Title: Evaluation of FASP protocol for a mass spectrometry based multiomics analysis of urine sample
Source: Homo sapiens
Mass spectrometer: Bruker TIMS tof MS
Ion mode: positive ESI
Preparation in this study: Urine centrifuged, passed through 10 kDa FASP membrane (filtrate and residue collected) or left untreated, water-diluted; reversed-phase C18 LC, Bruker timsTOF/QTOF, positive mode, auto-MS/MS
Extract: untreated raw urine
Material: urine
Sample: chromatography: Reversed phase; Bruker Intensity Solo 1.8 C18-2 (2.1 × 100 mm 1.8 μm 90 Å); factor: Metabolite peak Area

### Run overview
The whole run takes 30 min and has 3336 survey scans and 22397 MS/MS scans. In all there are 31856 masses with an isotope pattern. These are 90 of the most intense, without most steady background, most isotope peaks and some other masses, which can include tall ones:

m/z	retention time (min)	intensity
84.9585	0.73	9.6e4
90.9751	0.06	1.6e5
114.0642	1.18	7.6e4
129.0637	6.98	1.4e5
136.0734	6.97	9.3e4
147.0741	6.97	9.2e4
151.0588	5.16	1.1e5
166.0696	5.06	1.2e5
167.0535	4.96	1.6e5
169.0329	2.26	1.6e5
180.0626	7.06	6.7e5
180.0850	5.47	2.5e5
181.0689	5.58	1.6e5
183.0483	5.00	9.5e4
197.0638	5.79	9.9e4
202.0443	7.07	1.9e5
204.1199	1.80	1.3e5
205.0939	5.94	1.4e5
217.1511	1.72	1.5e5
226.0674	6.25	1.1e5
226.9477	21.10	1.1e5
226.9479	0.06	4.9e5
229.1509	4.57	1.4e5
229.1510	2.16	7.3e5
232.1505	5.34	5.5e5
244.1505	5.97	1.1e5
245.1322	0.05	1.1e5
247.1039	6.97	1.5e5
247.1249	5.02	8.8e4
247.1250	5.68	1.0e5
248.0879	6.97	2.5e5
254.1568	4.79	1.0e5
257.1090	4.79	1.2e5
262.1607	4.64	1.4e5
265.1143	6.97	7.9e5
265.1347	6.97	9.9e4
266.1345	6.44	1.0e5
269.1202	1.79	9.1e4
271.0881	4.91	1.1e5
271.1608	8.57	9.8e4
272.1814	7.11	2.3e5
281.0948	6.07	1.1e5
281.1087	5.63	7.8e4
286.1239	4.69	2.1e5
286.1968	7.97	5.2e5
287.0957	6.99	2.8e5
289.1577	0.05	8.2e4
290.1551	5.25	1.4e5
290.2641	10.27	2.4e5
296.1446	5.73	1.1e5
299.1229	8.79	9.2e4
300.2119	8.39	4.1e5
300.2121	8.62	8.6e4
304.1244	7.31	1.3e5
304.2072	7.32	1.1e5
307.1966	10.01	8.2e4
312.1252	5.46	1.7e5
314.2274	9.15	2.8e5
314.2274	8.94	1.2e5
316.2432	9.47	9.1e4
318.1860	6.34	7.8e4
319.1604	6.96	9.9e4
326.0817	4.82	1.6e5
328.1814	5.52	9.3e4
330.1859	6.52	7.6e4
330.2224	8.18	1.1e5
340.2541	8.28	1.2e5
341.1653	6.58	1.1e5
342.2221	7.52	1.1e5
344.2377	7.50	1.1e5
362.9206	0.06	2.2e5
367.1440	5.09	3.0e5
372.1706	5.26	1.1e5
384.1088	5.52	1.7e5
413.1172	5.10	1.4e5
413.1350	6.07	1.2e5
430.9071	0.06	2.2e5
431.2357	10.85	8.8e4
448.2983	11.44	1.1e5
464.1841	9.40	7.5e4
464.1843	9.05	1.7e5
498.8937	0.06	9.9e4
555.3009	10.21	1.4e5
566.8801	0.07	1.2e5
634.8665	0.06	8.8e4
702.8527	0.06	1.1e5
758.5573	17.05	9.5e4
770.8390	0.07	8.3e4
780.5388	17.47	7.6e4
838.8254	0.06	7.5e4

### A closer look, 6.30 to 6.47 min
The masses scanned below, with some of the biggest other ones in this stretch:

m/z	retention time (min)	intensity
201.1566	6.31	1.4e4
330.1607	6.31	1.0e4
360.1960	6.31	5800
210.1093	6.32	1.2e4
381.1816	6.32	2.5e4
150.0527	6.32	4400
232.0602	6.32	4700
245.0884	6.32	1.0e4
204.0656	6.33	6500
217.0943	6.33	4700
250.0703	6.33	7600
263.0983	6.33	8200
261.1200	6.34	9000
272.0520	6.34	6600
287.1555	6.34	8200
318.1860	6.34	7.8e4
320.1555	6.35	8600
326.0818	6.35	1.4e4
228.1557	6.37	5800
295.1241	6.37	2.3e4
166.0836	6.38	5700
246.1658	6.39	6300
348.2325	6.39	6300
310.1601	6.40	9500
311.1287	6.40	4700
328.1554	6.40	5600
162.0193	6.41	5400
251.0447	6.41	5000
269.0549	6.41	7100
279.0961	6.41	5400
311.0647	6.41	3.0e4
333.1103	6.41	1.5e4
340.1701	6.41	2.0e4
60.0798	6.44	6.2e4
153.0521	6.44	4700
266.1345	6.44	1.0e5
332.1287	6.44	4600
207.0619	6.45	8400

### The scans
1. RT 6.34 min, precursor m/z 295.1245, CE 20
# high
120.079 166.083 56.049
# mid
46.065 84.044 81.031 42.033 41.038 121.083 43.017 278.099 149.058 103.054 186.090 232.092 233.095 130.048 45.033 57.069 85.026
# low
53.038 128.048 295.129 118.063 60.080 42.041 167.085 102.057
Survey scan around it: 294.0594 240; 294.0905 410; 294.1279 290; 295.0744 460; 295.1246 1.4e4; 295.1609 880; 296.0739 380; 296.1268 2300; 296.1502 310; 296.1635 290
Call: [M+H]+ of C14H18N2O5; best candidate, uncertain: Glutamylphenylalanine, NC(CCC(=O)NC(Cc1ccccc1)C(=O)O)C(=O)O. Estimated probability 0.58. Likely class: Carboxylic acids and derivatives.
Ranked candidates for C14H18N2O5 [M+H]+:
  Glutamylphenylalanine, NC(CCC(=O)NC(Cc1ccccc1)C(=O)O)C(=O)O, p=0.58
  none of these, p=0.42
Assigned peaks:
  m/z 295.129 C14H19N2O5+ precursor
  m/z 278.099 C14H16NO5+ loss of NH3
  m/z 186.090 C12H12NO+
  m/z 149.058 C9H9O2+
  m/z 130.048 C5H8NO3+
  m/z 128.048 C9H6N+
  m/z 120.079 C8H10N+
  m/z 118.063 C8H8N+
  m/z 103.054 C8H7+
  m/z 85.026 C4H5O2+
  m/z 84.044 C4H6NO+
  m/z 81.031 C5H5O+
  m/z 60.080 C3H10N+
  m/z 57.069 C4H9+
  m/z 56.049 C3H6N+
  m/z 53.038 C4H5+
  m/z 46.065 C2H8N+
  m/z 45.033 C2H5O+
  m/z 43.017 C2H3O+
  m/z 42.033 C2H4N+
  m/z 41.038 C3H5+

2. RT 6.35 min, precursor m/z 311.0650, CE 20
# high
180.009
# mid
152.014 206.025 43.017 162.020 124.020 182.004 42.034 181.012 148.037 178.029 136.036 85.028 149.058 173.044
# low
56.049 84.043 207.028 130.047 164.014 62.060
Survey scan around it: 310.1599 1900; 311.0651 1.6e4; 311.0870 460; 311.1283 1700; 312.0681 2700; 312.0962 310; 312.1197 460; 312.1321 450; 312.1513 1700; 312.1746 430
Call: C13H15N2O5S+; most likely C13H14N2O5S as [M+H]+. No structure assigned. Estimated probability 0.94.
Assigned peaks:
  m/z 206.025 C10H8NO2S+
  m/z 173.044 C7H9O5+
  m/z 162.020 C5H8NO3S+
  m/z 149.058 C9H9O2+
  m/z 148.037 C8H6NO2+
  m/z 130.047 C5H8NO3+
  m/z 124.020 C6H6NS+
  m/z 85.028 C4H5O2+
  m/z 84.043 C4H6NO+
  m/z 56.049 C3H6N+
  m/z 43.017 C2H3O+
  m/z 42.034 C2H4N+

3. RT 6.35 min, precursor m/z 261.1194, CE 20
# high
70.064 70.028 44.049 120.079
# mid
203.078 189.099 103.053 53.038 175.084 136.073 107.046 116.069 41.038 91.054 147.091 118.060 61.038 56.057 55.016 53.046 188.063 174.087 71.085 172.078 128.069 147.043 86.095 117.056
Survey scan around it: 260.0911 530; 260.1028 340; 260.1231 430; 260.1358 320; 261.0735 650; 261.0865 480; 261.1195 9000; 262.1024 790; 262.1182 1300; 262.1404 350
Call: Tentatively cyclo(tyrosyl-prolyl), O=C1NC(Cc2ccc(O)cc2)C(=O)N2CCCC12 or a related isomer (C14H16N2O3, [M+H]+). A better scan would help confirm this. Estimated probability 0.54.
Assigned peaks:
  m/z 175.084 C10H11N2O+ loss of C4H6O2
  m/z 147.091 C9H11N2+
  m/z 147.043 C9H7O2+
  m/z 136.073 C8H10NO+
  m/z 128.069 C6H10NO2+
  m/z 120.079 C8H10N+
  m/z 116.069 C5H10NO2+
  m/z 107.046 C2H7N2O3+
  m/z 103.053 C8H7+
  m/z 91.054 C7H7+
  m/z 86.095 C5H12N+
  m/z 71.085 C5H11+
  m/z 70.064 C4H8N+
  m/z 70.028 C3H4NO+
  m/z 55.016 C3H3O+
  m/z 53.038 C4H5+
  m/z 44.049 C2H6N+
  m/z 41.038 C3H5+

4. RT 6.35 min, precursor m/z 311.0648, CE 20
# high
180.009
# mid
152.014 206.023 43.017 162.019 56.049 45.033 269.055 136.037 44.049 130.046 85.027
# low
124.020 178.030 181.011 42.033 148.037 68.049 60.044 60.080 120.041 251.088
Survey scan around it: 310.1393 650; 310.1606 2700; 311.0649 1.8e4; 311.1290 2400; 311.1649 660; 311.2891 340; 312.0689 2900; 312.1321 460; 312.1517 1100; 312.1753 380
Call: C13H15N2O5S+; most likely C13H14N2O5S as [M+H]+. No structure assigned. Estimated probability 0.95. Likely class: Carboxylic acids and derivatives.
Assigned peaks:
  m/z 269.055 C11H13N2O4S+ loss of C2H2O
  m/z 148.037 C8H6NO2+
  m/z 136.037 C7H6NO2+
  m/z 124.020 C6H6NS+
  m/z 85.027 C4H5O2+
  m/z 68.049 C4H6N+
  m/z 56.049 C3H6N+
  m/z 45.033 C2H5O+
  m/z 44.049 C2H6N+
  m/z 43.017 C2H3O+
  m/z 42.033 C2H4N+

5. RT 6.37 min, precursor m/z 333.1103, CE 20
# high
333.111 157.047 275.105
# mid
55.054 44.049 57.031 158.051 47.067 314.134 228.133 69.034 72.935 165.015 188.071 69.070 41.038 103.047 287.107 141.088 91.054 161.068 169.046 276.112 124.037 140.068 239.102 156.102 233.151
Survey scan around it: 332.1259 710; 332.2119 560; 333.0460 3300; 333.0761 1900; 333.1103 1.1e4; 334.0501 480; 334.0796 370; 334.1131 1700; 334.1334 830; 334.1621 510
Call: Losses from the precursor: CH2O2 to 287.107. By mass alone: 69.070 C5H9+, 57.031 C3H5O+, 55.054 C4H7+, 44.049 C2H6N+, 41.038 C3H5+. Formula: undetermined. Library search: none.

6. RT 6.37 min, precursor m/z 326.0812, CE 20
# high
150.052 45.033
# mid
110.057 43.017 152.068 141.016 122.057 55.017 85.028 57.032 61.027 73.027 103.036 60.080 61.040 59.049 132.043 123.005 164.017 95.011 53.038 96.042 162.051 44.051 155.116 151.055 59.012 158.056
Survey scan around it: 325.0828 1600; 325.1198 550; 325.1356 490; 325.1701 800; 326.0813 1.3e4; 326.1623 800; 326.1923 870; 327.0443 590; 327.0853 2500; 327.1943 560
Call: Ion formula probably C14H16NO8+. A better scan would help confirm this. Estimated probability 0.82.
Assigned peaks:
  m/z 164.017 C4H6NO6+
  m/z 152.068 C8H10NO2+
  m/z 141.016 C6H5O4+
  m/z 132.043 C8H6NO+
  m/z 95.011 C5H3O2+
  m/z 85.028 C4H5O2+
  m/z 73.027 C3H5O2+
  m/z 61.027 C2H5O2+
  m/z 60.080 C3H10N+
  m/z 59.049 C3H7O+
  m/z 59.012 C2H3O2+
  m/z 57.032 C3H5O+
  m/z 55.017 C3H3O+
  m/z 53.038 C4H5+
  m/z 45.033 C2H5O+
  m/z 44.051 C2H6N+
  m/z 43.017 C2H3O+

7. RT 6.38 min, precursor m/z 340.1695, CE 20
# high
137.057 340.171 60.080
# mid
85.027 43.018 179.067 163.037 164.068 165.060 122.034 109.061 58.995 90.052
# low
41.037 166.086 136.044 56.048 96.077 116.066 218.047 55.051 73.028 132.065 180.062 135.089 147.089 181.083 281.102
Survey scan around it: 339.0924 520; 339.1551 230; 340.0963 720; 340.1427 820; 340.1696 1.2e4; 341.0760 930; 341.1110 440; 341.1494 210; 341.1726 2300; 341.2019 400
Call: Ion formula probably C17H26NO6+. A better scan would help confirm this. Estimated probability 0.76.
Assigned peaks:
  m/z 340.171 C17H26NO6+ precursor
  m/z 281.102 C14H17O6+ loss of C3H9N
  m/z 166.086 C9H12NO2+
  m/z 163.037 C9H7O3+
  m/z 137.057 C8H9O2+
  m/z 132.065 C5H10NO3+
  m/z 85.027 C4H5O2+
  m/z 73.028 C3H5O2+
  m/z 60.080 C3H10N+
  m/z 56.048 C3H6N+
  m/z 43.018 C2H3O+
  m/z 41.037 C3H5+

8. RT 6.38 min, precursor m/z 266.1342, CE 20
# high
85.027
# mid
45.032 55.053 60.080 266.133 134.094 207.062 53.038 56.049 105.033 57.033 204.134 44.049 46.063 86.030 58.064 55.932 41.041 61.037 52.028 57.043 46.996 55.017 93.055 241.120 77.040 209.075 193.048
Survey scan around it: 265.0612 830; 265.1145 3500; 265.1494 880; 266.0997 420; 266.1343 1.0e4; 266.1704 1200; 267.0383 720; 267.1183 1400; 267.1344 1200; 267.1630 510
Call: Composition C14H20NO4+; not identified further. A better scan would help confirm this. Estimated probability 0.95.
Assigned peaks:
  m/z 207.062 C11H11O4+ loss of C3H9N
  m/z 193.048 C10H9O4+ loss of C4H11N
  m/z 134.094 C9H12N+
  m/z 105.033 C7H5O+
  m/z 93.055 C3H9O3+
  m/z 85.027 C4H5O2+
  m/z 77.040 C6H5+
  m/z 60.080 C3H10N+
  m/z 58.064 C3H8N+
  m/z 57.033 C3H5O+
  m/z 56.049 C3H6N+
  m/z 55.053 C4H7+
  m/z 55.017 C3H3O+
  m/z 53.038 C4H5+
  m/z 46.063 C2H8N+
  m/z 45.032 C2H5O+
  m/z 44.049 C2H6N+

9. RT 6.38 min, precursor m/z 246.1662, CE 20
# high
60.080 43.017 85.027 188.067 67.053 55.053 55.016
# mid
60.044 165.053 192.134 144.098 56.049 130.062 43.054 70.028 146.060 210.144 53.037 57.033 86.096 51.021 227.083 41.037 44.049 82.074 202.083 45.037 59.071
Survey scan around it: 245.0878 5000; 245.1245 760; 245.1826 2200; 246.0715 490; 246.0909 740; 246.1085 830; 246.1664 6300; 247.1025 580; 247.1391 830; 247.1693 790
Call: Ion formula probably C12H24NO4+. A better scan would help confirm this. Estimated probability 0.83.
Assigned peaks:
  m/z 86.096 C5H12N+
  m/z 85.027 C4H5O2+
  m/z 70.028 C3H4NO+
  m/z 67.053 C5H7+
  m/z 60.080 C3H10N+
  m/z 60.044 C2H6NO+
  m/z 57.033 C3H5O+
  m/z 56.049 C3H6N+
  m/z 55.053 C4H7+
  m/z 55.016 C3H3O+
  m/z 53.037 C4H5+
  m/z 51.021 C4H3+
  m/z 44.049 C2H6N+
  m/z 43.054 C3H7+
  m/z 43.017 C2H3O+
  m/z 41.037 C3H5+

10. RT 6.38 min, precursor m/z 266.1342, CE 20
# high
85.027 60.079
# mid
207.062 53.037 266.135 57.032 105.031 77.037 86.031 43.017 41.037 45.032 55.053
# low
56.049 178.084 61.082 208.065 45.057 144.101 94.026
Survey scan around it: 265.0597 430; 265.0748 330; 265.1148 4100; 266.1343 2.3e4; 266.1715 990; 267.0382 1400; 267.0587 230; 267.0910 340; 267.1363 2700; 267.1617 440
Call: Composition C14H20NO4+; not identified further. Estimated probability 0.99.
Assigned peaks:
  m/z 266.135 C14H20NO4+ precursor
  m/z 207.062 C11H11O4+ loss of C3H9N
  m/z 178.084 C10H12NO2+ loss of C4H8O2
  m/z 85.027 C4H5O2+
  m/z 77.037 C6H5+
  m/z 60.079 C3H10N+
  m/z 57.032 C3H5O+
  m/z 56.049 C3H6N+
  m/z 55.053 C4H7+
  m/z 53.037 C4H5+
  m/z 45.032 C2H5O+
  m/z 43.017 C2H3O+
  m/z 41.037 C3H5+

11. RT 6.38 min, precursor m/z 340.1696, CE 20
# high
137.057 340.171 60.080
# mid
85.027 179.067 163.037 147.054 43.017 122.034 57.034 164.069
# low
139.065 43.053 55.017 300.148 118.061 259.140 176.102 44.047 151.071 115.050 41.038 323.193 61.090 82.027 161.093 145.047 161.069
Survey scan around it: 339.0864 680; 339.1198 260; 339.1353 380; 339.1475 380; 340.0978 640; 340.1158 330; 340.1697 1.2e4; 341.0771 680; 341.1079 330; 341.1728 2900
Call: Ion formula probably C17H26NO6+. A better scan would help confirm this. Estimated probability 0.77.
Assigned peaks:
  m/z 340.171 C17H26NO6+ precursor
  m/z 179.067 C10H11O3+
  m/z 164.069 C9H10NO2+
  m/z 163.037 C9H7O3+
  m/z 137.057 C8H9O2+
  m/z 85.027 C4H5O2+
  m/z 60.080 C3H10N+
  m/z 57.034 C3H5O+
  m/z 55.017 C3H3O+
  m/z 43.053 C3H7+
  m/z 43.017 C2H3O+

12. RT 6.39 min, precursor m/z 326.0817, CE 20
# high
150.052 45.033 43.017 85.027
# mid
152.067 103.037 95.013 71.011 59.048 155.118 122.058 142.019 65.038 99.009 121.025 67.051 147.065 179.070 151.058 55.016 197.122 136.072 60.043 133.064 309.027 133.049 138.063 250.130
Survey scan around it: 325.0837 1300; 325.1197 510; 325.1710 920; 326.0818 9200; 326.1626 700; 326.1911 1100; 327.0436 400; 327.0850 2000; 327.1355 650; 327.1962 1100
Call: Ion formula probably C14H16NO8+. A better scan would help confirm this. Estimated probability 0.82.
Assigned peaks:
  m/z 179.070 C10H11O3+
  m/z 150.052 C8H8NO2+
  m/z 147.065 C6H11O4+
  m/z 133.064 C9H9O+
  m/z 133.049 C5H9O4+
  m/z 122.058 C7H8NO+
  m/z 103.037 C4H7O3+
  m/z 99.009 C4H3O3+
  m/z 95.013 C5H3O2+
  m/z 85.027 C4H5O2+
  m/z 71.011 C3H3O2+
  m/z 65.038 C5H5+
  m/z 60.043 C2H6NO+
  m/z 59.048 C3H7O+
  m/z 55.016 C3H3O+
  m/z 45.033 C2H5O+
  m/z 43.017 C2H3O+

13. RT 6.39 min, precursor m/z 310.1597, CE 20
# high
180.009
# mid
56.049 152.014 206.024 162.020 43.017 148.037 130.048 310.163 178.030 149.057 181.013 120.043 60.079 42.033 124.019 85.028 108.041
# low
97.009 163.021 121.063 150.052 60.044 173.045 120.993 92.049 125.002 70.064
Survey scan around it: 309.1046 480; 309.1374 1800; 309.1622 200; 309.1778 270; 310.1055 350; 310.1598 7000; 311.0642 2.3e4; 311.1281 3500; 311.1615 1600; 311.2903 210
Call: By mass alone: 60.079 C3H10N+, 56.049 C3H6N+, 43.017 C2H3O+, 42.033 C2H4N+. Formula: undetermined. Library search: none.

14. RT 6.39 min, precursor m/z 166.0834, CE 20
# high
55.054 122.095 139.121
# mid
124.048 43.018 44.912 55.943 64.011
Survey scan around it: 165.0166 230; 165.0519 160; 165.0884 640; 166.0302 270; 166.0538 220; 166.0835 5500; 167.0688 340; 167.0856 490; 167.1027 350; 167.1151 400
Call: Ion formula probably C9H12NO2+. A better scan would help confirm this. Estimated probability 0.79.
Assigned peaks:
  m/z 122.095 C8H12N+ loss of CO2
  m/z 55.054 C4H7+
  m/z 43.018 C2H3O+

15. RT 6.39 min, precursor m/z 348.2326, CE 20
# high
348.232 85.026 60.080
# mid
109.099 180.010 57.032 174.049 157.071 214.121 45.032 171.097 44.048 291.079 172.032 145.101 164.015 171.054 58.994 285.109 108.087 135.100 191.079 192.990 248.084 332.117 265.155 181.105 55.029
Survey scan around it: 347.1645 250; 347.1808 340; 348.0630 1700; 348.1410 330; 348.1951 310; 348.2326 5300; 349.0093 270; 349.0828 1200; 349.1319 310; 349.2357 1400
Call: By mass alone: 135.100 C6H15O3+, 60.080 C3H10N+, 57.032 C3H5O+, 55.029 C2H3N2+, 45.032 C2H5O+, 44.048 C2H6N+. Formula: undetermined. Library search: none.

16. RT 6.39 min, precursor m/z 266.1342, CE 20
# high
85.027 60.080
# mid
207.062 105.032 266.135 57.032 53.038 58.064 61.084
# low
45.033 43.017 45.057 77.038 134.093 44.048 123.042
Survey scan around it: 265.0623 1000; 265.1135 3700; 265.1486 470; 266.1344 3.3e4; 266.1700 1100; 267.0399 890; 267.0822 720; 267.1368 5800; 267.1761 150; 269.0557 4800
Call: Composition C14H20NO4+; not identified further. Estimated probability 0.99.
Assigned peaks:
  m/z 266.135 C14H20NO4+ precursor
  m/z 207.062 C11H11O4+ loss of C3H9N
  m/z 105.032 C7H5O+
  m/z 85.027 C4H5O2+
  m/z 60.080 C3H10N+
  m/z 58.064 C3H8N+
  m/z 57.032 C3H5O+
  m/z 53.038 C4H5+
  m/z 45.033 C2H5O+
  m/z 43.017 C2H3O+

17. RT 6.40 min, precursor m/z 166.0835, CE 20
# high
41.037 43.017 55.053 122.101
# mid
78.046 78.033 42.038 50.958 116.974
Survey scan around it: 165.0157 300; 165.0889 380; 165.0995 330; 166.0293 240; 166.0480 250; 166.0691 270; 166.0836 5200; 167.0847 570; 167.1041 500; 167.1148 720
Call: Ion formula probably C9H12NO2+. A better scan would help confirm this. Estimated probability 0.76.
Assigned peaks:
  m/z 78.033 C5H4N+ loss of C4H8O2
  m/z 55.053 C4H7+
  m/z 43.017 C2H3O+
  m/z 41.037 C3H5+

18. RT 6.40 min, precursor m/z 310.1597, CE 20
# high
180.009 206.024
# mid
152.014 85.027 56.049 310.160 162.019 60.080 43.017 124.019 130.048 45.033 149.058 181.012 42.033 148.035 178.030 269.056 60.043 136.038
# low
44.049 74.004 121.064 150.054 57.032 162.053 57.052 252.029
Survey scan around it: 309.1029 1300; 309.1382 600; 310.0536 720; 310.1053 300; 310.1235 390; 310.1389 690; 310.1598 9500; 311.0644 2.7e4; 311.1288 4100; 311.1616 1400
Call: By mass alone: 60.080 C3H10N+, 60.043 C2H6NO+, 56.049 C3H6N+, 45.033 C2H5O+, 43.017 C2H3O+, 42.033 C2H4N+. Formula: undetermined. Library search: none.

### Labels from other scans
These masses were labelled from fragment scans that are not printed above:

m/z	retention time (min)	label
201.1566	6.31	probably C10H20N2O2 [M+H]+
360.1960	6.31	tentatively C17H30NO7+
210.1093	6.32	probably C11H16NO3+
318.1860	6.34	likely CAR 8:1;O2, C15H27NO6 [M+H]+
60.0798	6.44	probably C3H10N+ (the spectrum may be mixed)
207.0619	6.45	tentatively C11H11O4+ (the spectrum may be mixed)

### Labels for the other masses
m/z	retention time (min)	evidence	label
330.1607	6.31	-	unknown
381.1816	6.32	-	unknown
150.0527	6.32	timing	probably an in-source fragment of the molecule that gives 326.0818 (tentatively C14H16NO8+)
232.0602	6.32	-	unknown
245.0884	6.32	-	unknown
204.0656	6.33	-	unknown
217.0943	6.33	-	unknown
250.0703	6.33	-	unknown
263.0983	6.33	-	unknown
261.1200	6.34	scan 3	tentatively cyclo(tyrosyl-prolyl) or an isomer, C14H16N2O3 [M+H]+
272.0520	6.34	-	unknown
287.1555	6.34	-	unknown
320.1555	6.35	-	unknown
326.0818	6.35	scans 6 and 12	tentatively C14H16NO8+
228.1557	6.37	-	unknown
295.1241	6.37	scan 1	tentatively Glutamylphenylalanine, C14H18N2O5 [M+H]+
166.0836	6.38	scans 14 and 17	tentatively C9H12NO2+
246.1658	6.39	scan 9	tentatively C12H24NO4+
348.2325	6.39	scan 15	unknown
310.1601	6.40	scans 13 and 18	unknown
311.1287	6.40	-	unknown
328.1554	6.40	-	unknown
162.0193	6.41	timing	probably an in-source fragment of the molecule that gives 311.0647 (C13H14N2O5S)
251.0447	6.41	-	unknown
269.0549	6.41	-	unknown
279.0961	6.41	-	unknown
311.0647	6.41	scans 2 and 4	probably C13H14N2O5S [M+H]+
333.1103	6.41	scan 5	unknown
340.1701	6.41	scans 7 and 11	tentatively C17H26NO6+
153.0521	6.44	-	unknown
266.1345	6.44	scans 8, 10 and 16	probably C14H20NO4+
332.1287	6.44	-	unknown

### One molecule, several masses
- At 6.41 min, 2 masses probably come from one molecule, C13H14N2O5S: 311.0647 [M+H]+ and 162.0193 fragment.